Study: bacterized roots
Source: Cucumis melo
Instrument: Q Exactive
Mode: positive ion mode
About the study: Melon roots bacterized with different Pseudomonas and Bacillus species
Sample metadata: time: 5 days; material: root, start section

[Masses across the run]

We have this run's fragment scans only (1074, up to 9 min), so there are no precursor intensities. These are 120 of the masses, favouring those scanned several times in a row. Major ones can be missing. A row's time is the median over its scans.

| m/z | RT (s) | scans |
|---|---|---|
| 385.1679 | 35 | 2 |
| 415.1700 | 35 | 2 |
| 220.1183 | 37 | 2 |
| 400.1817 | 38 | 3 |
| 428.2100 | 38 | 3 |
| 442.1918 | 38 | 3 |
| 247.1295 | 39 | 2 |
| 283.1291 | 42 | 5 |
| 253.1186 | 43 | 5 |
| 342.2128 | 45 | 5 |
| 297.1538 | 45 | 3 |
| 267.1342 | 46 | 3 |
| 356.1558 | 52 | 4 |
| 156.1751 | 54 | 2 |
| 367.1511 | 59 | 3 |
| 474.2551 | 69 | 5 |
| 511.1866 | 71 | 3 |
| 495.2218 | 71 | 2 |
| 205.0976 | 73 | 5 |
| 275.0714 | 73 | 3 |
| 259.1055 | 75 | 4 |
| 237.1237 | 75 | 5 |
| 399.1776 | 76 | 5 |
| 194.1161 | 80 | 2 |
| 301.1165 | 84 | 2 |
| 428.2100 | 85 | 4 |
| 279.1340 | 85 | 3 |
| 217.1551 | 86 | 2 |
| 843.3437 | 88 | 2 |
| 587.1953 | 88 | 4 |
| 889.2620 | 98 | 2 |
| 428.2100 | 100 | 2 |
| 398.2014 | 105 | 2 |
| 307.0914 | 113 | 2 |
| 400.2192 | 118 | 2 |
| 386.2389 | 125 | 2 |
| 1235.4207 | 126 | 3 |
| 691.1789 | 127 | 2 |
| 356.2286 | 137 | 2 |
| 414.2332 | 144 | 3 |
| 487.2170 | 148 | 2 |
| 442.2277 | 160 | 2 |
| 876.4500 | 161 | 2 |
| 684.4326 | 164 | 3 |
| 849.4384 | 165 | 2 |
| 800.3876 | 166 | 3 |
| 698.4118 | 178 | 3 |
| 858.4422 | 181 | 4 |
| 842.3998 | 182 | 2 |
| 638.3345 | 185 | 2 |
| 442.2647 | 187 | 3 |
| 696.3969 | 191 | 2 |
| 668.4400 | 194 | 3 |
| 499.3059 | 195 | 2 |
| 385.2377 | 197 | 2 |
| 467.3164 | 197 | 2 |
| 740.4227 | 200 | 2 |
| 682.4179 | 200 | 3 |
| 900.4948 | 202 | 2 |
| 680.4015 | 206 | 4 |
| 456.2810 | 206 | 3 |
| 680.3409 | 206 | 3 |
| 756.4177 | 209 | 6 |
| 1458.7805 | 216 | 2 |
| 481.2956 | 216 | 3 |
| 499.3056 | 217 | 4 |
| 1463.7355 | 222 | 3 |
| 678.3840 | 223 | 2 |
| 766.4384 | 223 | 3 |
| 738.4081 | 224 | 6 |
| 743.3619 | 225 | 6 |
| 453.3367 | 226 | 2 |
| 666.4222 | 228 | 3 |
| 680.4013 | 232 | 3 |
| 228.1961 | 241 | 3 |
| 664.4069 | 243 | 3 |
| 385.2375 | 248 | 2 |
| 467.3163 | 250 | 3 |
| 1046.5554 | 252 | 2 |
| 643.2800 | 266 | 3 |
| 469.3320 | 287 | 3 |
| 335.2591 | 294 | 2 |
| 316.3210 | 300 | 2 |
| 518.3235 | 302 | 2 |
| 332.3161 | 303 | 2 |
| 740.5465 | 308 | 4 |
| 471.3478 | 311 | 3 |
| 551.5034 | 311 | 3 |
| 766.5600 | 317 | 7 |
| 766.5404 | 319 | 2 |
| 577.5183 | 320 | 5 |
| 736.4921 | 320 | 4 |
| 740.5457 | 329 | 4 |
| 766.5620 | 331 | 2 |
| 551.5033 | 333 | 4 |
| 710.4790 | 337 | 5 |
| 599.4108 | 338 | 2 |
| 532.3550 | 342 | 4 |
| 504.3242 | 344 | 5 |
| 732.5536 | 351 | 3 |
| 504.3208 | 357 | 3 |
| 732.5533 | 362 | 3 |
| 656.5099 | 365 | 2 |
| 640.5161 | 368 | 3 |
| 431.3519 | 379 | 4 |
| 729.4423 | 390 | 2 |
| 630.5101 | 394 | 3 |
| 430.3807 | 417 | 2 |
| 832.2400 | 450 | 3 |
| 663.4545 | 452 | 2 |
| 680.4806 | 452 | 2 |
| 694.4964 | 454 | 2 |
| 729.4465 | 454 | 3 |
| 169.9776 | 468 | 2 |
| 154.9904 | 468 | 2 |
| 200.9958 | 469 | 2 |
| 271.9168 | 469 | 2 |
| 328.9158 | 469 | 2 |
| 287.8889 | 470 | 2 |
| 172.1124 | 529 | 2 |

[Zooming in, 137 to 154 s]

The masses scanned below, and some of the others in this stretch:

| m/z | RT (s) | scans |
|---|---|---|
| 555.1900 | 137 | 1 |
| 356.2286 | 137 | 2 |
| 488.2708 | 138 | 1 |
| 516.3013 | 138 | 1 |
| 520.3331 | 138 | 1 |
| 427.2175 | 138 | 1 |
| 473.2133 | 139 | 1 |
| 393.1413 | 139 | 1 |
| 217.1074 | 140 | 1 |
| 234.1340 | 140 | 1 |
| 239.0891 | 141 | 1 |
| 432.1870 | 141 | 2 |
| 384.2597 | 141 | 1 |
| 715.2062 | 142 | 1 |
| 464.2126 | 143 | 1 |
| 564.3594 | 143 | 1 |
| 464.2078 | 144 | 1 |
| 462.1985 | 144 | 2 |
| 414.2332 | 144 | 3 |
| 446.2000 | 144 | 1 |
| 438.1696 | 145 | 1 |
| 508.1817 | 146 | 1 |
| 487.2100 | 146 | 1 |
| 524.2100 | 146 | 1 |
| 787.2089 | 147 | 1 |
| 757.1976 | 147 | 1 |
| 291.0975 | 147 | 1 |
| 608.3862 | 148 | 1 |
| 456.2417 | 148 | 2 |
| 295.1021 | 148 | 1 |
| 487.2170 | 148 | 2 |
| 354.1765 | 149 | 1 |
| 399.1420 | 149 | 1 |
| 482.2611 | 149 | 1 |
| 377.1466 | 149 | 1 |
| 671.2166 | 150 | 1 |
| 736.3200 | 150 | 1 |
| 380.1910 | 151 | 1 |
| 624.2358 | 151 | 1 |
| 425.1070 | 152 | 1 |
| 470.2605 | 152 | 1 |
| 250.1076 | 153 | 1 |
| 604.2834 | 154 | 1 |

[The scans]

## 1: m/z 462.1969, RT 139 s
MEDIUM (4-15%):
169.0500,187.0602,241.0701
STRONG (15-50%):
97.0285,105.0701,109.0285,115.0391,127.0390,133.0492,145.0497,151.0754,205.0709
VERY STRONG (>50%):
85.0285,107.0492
Likely formula C20H28O11 ([M+NH4]+, ion C20H32NO11+). A better scan would help confirm this.
Annotated peaks: 85.0285 C4H5O2+; 97.0285 C5H5O2+; 105.0701 C8H9+; 107.0492 C7H7O+; 109.0285 C6H5O2+; 115.0391 C5H7O3+; 127.0390 C6H7O3+; 133.0492 C5H9O4+; 145.0497 C6H9O4+; 151.0754 C9H11O2+; 169.0500 C8H9O4+; 187.0602 C8H11O5+; 205.0709 C8H13O6+; 241.0701 C11H13O6+

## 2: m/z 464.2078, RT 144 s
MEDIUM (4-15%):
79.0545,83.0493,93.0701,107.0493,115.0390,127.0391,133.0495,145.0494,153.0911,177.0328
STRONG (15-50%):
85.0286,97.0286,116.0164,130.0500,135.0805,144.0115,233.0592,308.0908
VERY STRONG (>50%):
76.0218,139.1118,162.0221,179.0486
[M+H]+ of C19H33N3O8S. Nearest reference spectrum 4-hydroxynonenal glutathione, C(C=O)C(SCC(NC(=O)CCC(N)C(=O)O)C(=O)NCC(=O)O)C(O)CCCCC; the fit is partial, so an isomer is as likely.
Annotated peaks: 76.0218 C2H6NS+; 83.0493 C5H7O+; 116.0164 C4H6NOS+; 130.0500 C5H8NO3+; 139.1118 C9H15O+; 162.0221 C5H8NO3S+; 308.0908 C10H18N3O6S+ (loss of C9H16O2)

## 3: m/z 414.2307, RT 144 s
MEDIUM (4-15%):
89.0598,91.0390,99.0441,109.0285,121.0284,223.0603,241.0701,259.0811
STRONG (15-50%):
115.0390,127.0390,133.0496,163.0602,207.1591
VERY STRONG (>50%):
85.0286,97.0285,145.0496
Tentative formulas, best first: C21H36NO5S+, score 0.64. Top candidate: [M+H]+ of C21H35NO5S. If C21H36NO5S+: assigned product ions: 223.0603 C11H11O5+, 207.1591 C10H23O4+, 163.0602 C6H11O5+, 145.0496 C6H9O4+, 133.0496 C5H9O4+, 127.0390 C6H7O3+, 121.0284 C7H5O2+, 115.0390 C5H7O3+, 109.0285 C6H5O2+, 99.0441 C5H7O2+, 97.0285 C5H5O2+, 91.0390 C3H7O3+, 85.0286 C4H5O2+.

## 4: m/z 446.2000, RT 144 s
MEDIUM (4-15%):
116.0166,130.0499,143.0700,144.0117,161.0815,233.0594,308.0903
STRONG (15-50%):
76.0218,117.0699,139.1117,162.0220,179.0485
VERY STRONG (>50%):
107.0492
Tentative formulas, best first: C24H32NO5S+, score 0.83. If C24H32NO5S+: assigned product ions: 233.0594 C16H9O2+, 179.0485 C13H7O+, 162.0220 C5H8NO3S+, 161.0815 C7H13O4+, 144.0117 C5H6NO2S+, 143.0700 C7H11O3+, 139.1117 C9H15O+, 130.0499 C5H8NO3+, 117.0699 C9H9+, 116.0166 C4H6NOS+, 107.0492 C7H7O+, 76.0218 C2H6NS+.

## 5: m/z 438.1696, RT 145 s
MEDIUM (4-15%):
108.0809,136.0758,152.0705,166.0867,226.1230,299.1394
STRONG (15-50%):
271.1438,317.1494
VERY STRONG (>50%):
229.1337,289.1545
Fragments with one fitting formula: 136.0758 C8H10NO+, 108.0809 C7H10N+. Tentative formulas, best first: C20H28N3O6S+, score 0.47.

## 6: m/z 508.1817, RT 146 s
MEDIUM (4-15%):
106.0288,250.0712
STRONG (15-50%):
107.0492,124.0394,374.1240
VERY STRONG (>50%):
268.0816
Likely formula C24H29NO11 ([M+H]+, ion C24H30NO11+).
Annotated peaks: 106.0288 C6H4NO+; 107.0492 C7H7O+; 124.0394 C6H6NO2+; 250.0712 C12H12NO5+; 268.0816 C12H14NO6+; 374.1240 C19H20NO7+ (loss of C5H10O4)

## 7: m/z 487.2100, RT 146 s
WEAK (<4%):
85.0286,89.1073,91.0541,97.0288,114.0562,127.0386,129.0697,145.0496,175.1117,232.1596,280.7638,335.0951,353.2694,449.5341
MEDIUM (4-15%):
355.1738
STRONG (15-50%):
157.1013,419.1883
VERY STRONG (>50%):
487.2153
Fragments with one fitting formula: 157.1013 C12H13+, 129.0697 C10H9+, 97.0288 C5H5O2+, 91.0541 C7H7+, 85.0286 C4H5O2+. Commonly read as 91.0541 (benzyl or tropylium), though other structures fit.

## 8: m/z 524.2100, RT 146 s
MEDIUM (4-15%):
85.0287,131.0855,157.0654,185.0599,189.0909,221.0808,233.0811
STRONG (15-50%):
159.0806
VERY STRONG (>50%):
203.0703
Likely formula C25H30O11 ([M+NH4]+, ion C25H34NO11+).
Annotated peaks: 85.0287 C4H5O2+; 131.0855 C10H11+; 157.0654 C11H9O+; 159.0806 C11H11O+; 185.0599 C12H9O2+; 189.0909 C12H13O2+; 203.0703 C12H11O3+; 221.0808 C12H13O4+; 233.0811 C13H13O4+

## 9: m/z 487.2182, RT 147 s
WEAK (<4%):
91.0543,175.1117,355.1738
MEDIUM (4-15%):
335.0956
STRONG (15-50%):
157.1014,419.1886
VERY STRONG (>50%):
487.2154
Ion formula probably C21H36NaO11+. This ion alone may not settle the call.
Annotated peaks: 91.0543 C7H7+; 157.1014 C12H13+; 175.1117 C12H15O+; 355.1738 C16H28NaO7+ (loss of C5H8O4); 419.1886 C17H32NaO10+ (loss of C4H4O); 487.2154 C21H36NaO11+ (precursor)

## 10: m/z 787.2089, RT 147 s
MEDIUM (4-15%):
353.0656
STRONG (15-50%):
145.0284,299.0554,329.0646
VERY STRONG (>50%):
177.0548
COc1cc(C=CC(=O)OCC2OC(OC3C(c4c(O)cc5oc(-c6ccc(O)c(O)c6)cc(=O)c5c4O)OC(CO)C(O)C3O)C(O)C(O)C2O)ccc1O or a close isomer (C37H38O19, [M+H]+).
Candidates for C37H38O19 [M+H]+, with the chance of each: COc1cc(C=CC(=O)OCC2OC(OC3C(c4c(O)cc5oc(-c6ccc(O)c(O)c6)cc(=O)c5c4O)OC(CO)C(O)C3O)C(O)C(O)C2O)ccc1O, p=0.19; 7-O-(6-feruoylglucosyl)isoorientin, COc1cc(C=CC(=O)OCC2OC(Oc3cc4oc(-c5ccc(O)c(O)c5)cc(=O)c4c(O)c3C3OC(CO)C(O)C(O)C3O)C(O)C(O)C2O)ccc1O, p=0.08; something else, p=0.73
Annotated peaks: 145.0284 C9H5O2+; 177.0548 C10H9O3+; 299.0554 C16H11O6+; 329.0646 C17H13O7+; 353.0656 C19H13O7+

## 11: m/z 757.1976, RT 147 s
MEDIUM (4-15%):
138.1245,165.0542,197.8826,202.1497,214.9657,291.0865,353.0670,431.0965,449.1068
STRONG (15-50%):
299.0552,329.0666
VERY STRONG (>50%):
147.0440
Isoorientin 2''-[p-coumaroyl-(->6)-glucoside], O=C(C=Cc1ccc(O)cc1)OCC1OC(OC2C(c3c(O)cc4oc(-c5ccc(O)c(O)c5)cc(=O)c4c3O)OC(CO)C(O)C2O)C(O)C(O)C1O or a close isomer (C36H36O18, [M+H]+).
Candidates for C36H36O18 [M+H]+, with the chance of each: Isoorientin 2''-[p-coumaroyl-(->6)-glucoside], O=C(C=Cc1ccc(O)cc1)OCC1OC(OC2C(c3c(O)cc4oc(-c5ccc(O)c(O)c5)cc(=O)c4c3O)OC(CO)C(O)C2O)C(O)C(O)C1O, p=0.10; O=C(C=Cc1ccc(O)cc1)OCC1OC(Oc2cc3oc(-c4ccc(O)c(O)c4)cc(=O)c3c(O)c2C2OC(CO)C(O)C(O)C2O)C(O)C(O)C1O (in silico), p=0.07; something else, p=0.83
Annotated peaks: 147.0440 C9H7O2+; 165.0542 C9H9O3+; 291.0865 C15H15O6+; 299.0552 C16H11O6+; 329.0666 C17H13O7+; 353.0670 C19H13O7+; 431.0965 C21H19O10+; 449.1068 C21H21O11+

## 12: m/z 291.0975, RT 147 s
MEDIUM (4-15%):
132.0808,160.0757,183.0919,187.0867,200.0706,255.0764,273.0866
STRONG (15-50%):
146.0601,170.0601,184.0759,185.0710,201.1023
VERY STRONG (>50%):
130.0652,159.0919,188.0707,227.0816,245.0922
[M+H]+ of C14H14N2O5; best candidate, uncertain: Malonyltryptophan, O=C(O)CC(=O)NC(Cc1c[nH]c2ccccc12)C(=O)O.
Candidates for C14H14N2O5 [M+H]+, with the chance of each: Malonyltryptophan, O=C(O)CC(=O)NC(Cc1c[nH]c2ccccc12)C(=O)O, p=0.68; something else, p=0.32
Annotated peaks: 130.0652 C9H8N+ (loss of C5H7NO5); 132.0808 C9H10N+ (loss of C5H5NO5); 146.0601 C9H8NO+ (loss of C5H7NO4); 159.0919 C10H11N2+ (loss of C4H4O5); 160.0757 C10H10NO+ (loss of C4H5NO4); 170.0601 C11H8NO+ (loss of C3H7NO4); 183.0919 C12H11N2+ (loss of C2H4O5); 184.0759 C12H10NO+ (loss of C2H5NO4); 185.0710 C11H9N2O+ (loss of C3H6O4); 187.0867 C11H11N2O+ (loss of C3H4O4); 188.0707 C11H10NO2+ (loss of C3H5NO3); 200.0706 C12H10NO2+ (loss of C2H5NO3); 201.1023 C12H13N2O+ (loss of C2H2O4); 227.0816 C13H11N2O2+ (loss of CH2O2 + H2O); 245.0922 C13H13N2O3+ (loss of CH2O2); 255.0764 C14H11N2O3+ (loss of 2 H2O); 273.0866 C14H13N2O4+ (loss of H2O)

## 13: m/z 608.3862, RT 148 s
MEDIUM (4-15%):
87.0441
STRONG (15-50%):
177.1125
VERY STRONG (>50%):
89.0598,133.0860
[M+NH4]+ of C26H54O14: HO-PEG13-OH, OCCOCCOCCOCCOCCOCCOCCOCCOCCOCCOCCOCCOCCO.
Candidates for C26H54O14 [M+NH4]+, with the chance of each: HO-PEG13-OH, OCCOCCOCCOCCOCCOCCOCCOCCOCCOCCOCCOCCOCCO, p=0.96; something else, p=0.04
Annotated peaks: 87.0441 C4H7O2+; 89.0598 C4H9O2+; 133.0860 C6H13O3+; 177.1125 C8H17O4+

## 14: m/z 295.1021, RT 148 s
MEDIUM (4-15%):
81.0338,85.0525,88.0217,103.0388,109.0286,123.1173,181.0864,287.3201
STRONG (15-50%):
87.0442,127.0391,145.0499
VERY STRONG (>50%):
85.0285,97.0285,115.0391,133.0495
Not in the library, but it fragments like 4,4-dimethyl-3-[(2S,3R,4S,5S,6R)-3,4,5-trihydroxy-6-(hydroxymethyl)oxan-2-yl]oxyoxolan-2-one (CC1(C)COC(=O)C1OC1OC(CO)C(O)C(O)C1O) offset by +1.9793 = +O -CH2. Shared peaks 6, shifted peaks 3. Formula C11H18O9, [M+H]+. The scaffold is a hypothesis.
Annotated peaks: 81.0338 C5H5O+; 85.0285 C4H5O2+; 87.0442 C4H7O2+; 97.0285 C5H5O2+ (loss of C6H14O7); 109.0286 C6H5O2+; 115.0391 C5H7O3+ (loss of C6H12O6); 127.0391 C6H7O3+ (loss of C5H12O6); 133.0495 C5H9O4+ (loss of C6H10O5); 145.0499 C6H9O4+ (loss of C5H10O5)

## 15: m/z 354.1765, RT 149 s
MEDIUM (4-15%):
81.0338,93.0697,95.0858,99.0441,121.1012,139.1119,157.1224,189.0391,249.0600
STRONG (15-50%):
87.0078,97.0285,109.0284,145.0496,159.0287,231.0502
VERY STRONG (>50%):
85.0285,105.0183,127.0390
Likely formula C14H24O9 ([M+NH4]+, ion C14H28NO9+).
Candidates for C14H24O9 [M+NH4]+, with the chance of each: CC(C)CCOC1OC(COC(=O)CC(=O)O)C(O)C(O)C1O (in silico), p=0.07; CCCCCOC1OC(COC(=O)CC(=O)O)C(O)C(O)C1O (in silico), p=0.05; something else, p=0.88
Annotated peaks: 81.0338 C5H5O+; 85.0285 C4H5O2+; 87.0078 C3H3O3+; 93.0697 C7H9+; 95.0858 C7H11+; 97.0285 C5H5O2+; 99.0441 C5H7O2+; 105.0183 C3H5O4+; 109.0284 C6H5O2+; 121.1012 C9H13+; 127.0390 C6H7O3+; 139.1119 C9H15O+; 145.0496 C6H9O4+; 157.1224 C9H17O2+ (loss of C5H11NO7); 159.0287 C6H7O5+; 189.0391 C7H9O6+

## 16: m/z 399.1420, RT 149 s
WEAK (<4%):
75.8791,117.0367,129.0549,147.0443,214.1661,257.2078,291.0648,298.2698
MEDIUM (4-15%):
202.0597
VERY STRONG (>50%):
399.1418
Ion formula probably C20H24NaO7+.
Candidates for C20H24O7 [M+Na]+, with the chance of each: COc1cc(C(O)C(CO)Oc2ccc(C=CCO)cc2OC)ccc1O, p=0.10; COc1cc(C(O)C(CO)Oc2ccc(CC=CO)cc2OC)ccc1O, p=0.10; CC=Cc1cc(O)c(OC(C)C(O)c2cc(O)c(O)c(OC)c2)c(OC)c1 (in silico), p=0.03; something else, p=0.77
Annotated peaks: 129.0549 C6H9O3+; 147.0443 C9H7O2+; 202.0597 C10H11NaO3+•; 399.1418 C20H24NaO7+ (precursor)

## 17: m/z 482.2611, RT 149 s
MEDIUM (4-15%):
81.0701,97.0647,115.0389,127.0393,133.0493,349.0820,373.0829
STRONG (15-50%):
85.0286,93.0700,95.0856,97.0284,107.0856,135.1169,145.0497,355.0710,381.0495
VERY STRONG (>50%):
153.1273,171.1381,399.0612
Likely formula C21H36O11 ([M+NH4]+, ion C21H40NO11+).
Annotated peaks: 81.0701 C6H9+; 85.0286 C4H5O2+; 93.0700 C7H9+; 95.0856 C7H11+; 97.0284 C5H5O2+; 97.0647 C6H9O+; 107.0856 C8H11+; 115.0389 C5H7O3+; 127.0393 C6H7O3+; 133.0493 C5H9O4+; 135.1169 C10H15+; 145.0497 C6H9O4+; 153.1273 C10H17O+; 171.1381 C10H19O2+

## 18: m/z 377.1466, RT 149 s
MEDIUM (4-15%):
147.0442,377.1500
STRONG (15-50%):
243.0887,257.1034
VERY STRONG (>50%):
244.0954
[M+H]+ of C17H20N4O6, probably Riboflavin, Cc1cc2nc3c(=O)[nH]c(=O)nc-3n(CC(O)C(O)C(O)CO)c2cc1C. A better scan would help confirm this.
Candidates for C17H20N4O6 [M+H]+, with the chance of each: Riboflavin, Cc1cc2nc3c(=O)[nH]c(=O)nc-3n(CC(O)C(O)C(O)CO)c2cc1C, p=0.72; something else, p=0.28
Annotated peaks: 147.0442 C9H7O2+; 243.0887 C12H11N4O2+ (loss of C5H10O4); 377.1500 C17H21N4O6+ (precursor)

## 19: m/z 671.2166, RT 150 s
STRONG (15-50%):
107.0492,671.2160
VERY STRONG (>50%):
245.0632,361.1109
Likely formula C28H40O17 ([M+Na]+, ion C28H40NaO17+).
Annotated peaks: 107.0492 C7H7O+; 245.0632 C8H14NaO7+; 361.1109 C13H22NaO10+; 671.2160 C28H40NaO17+ (precursor)

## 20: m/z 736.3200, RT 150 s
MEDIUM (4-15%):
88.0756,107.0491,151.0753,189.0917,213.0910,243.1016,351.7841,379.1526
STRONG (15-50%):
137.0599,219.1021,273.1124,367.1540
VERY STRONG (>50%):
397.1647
Fragments with one fitting formula: 88.0756 C4H10NO+. Tentative formulas, best first: C36H50NO15+, score 0.20.

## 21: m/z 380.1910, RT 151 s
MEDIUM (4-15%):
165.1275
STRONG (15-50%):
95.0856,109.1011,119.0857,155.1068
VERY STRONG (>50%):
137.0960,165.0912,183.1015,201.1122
Likely formula C16H26O9 ([M+NH4]+, ion C16H30NO9+).
Annotated peaks: 95.0856 C7H11+; 109.1011 C8H13+; 119.0857 C9H11+; 137.0960 C9H13O+; 155.1068 C9H15O2+; 165.0912 C10H13O2+; 165.1275 C11H17O+; 183.1015 C10H15O3+ (loss of C6H15NO6); 201.1122 C10H17O4+ (loss of C6H13NO5)

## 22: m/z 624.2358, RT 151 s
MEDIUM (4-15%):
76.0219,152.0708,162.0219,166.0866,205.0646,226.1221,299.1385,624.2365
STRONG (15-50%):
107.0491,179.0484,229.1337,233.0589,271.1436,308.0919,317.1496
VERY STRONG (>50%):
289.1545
Fragments with one fitting formula: 152.0708 C8H10NO2+. Tentative formulas, best first: C35H34N3O8+, score 0.12; C30H39N3NaO8S+, score 0.09.

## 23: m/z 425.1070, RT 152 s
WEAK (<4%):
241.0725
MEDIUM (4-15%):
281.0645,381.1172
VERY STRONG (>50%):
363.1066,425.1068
Losses from the precursor: CO2 to 381.1172. Tentative formulas, best first: C13H22N4O10P+, score 0.73. Top candidate: [M+H]+ of C13H21N4O10P. If C13H22N4O10P+: fragment formulas: 381.1172 C12H22N4O8P+, 363.1066 C12H20N4O7P+.

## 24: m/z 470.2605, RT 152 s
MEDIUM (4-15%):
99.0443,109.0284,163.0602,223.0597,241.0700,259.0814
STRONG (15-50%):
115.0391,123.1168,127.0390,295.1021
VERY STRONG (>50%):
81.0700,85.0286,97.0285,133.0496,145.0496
Likely formula C20H36O11 ([M+NH4]+, ion C20H40NO11+).
Annotated peaks: 81.0700 C6H9+; 85.0286 C4H5O2+; 97.0285 C5H5O2+; 99.0443 C5H7O2+; 109.0284 C6H5O2+; 115.0391 C5H7O3+; 123.1168 C9H15+; 127.0390 C6H7O3+; 133.0496 C5H9O4+; 145.0496 C6H9O4+; 163.0602 C6H11O5+; 223.0597 C11H11O5+; 241.0700 C11H13O6+; 295.1021 C11H19O9+ (loss of C9H21NO2)

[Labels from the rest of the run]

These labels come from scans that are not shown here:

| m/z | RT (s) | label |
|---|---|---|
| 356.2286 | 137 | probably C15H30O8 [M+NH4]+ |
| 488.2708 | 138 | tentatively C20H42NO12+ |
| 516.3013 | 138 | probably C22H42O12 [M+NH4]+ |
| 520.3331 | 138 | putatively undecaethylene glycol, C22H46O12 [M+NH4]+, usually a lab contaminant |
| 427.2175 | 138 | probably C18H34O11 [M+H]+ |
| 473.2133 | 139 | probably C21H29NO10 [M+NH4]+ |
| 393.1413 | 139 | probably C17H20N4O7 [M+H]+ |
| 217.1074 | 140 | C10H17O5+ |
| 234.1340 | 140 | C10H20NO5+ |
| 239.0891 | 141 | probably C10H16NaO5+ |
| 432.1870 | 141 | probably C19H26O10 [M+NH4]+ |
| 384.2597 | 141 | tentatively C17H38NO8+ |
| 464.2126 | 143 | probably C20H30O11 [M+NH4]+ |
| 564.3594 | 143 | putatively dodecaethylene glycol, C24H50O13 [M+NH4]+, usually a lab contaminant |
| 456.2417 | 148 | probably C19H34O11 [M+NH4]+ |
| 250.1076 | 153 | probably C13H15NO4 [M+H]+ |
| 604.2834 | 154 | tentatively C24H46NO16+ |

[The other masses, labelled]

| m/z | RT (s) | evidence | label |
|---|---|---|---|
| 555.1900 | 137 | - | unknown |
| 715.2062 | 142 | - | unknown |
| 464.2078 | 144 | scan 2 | tentatively 4-hydroxynonenal glutathione or an isomer, C19H33N3O8S [M+H]+ |
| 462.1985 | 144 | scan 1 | probably C20H28O11 [M+NH4]+ |
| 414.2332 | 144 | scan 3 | unknown |
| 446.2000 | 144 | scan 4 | unknown |
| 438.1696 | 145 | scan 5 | unknown |
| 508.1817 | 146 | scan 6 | probably C24H29NO11 [M+H]+ |
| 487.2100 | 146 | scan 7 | unknown |
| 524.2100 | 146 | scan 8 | probably C25H30O11 [M+NH4]+ |
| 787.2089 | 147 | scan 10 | COc1cc(C=CC(=O)OCC2OC(OC3C(c4c(O)cc5oc(-c6ccc(O)c(O)c6)cc(=O)c5c4O)OC(CO)C(O)C3O)C(O)C(O)C2O)ccc1O or an isomer, C37H38O19 [M+H]+ |
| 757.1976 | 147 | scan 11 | Isoorientin 2''-[p-coumaroyl-(->6)-glucoside] or an isomer, C36H36O18 [M+H]+ |
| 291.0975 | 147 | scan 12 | tentatively Malonyltryptophan, C14H14N2O5 [M+H]+ |
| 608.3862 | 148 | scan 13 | HO-PEG13-OH, C26H54O14 [M+NH4]+, usually a lab contaminant |
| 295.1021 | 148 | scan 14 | probably C11H18O9 [M+H]+ |
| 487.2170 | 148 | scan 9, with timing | probably [M+Na]+ of the molecule that gives 482.2611 (C21H36O11) |
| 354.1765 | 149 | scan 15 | probably C14H24O9 [M+NH4]+ |
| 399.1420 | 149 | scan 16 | tentatively C20H24NaO7+ |
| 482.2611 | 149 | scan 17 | probably C21H36O11 [M+NH4]+ |
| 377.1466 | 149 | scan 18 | likely Riboflavin, C17H20N4O6 [M+H]+ |
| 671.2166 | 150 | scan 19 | probably C28H40O17 [M+Na]+ |
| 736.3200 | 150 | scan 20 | unknown |
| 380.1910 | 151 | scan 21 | probably C16H26O9 [M+NH4]+ |
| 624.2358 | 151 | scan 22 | unknown |
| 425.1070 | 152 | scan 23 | unknown |
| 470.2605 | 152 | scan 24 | probably C20H36O11 [M+NH4]+ |

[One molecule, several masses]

- At 149 s, 2 masses probably come from one molecule, C21H36O11: 482.2611 [M+NH4]+ and 487.2170 [M+Na]+.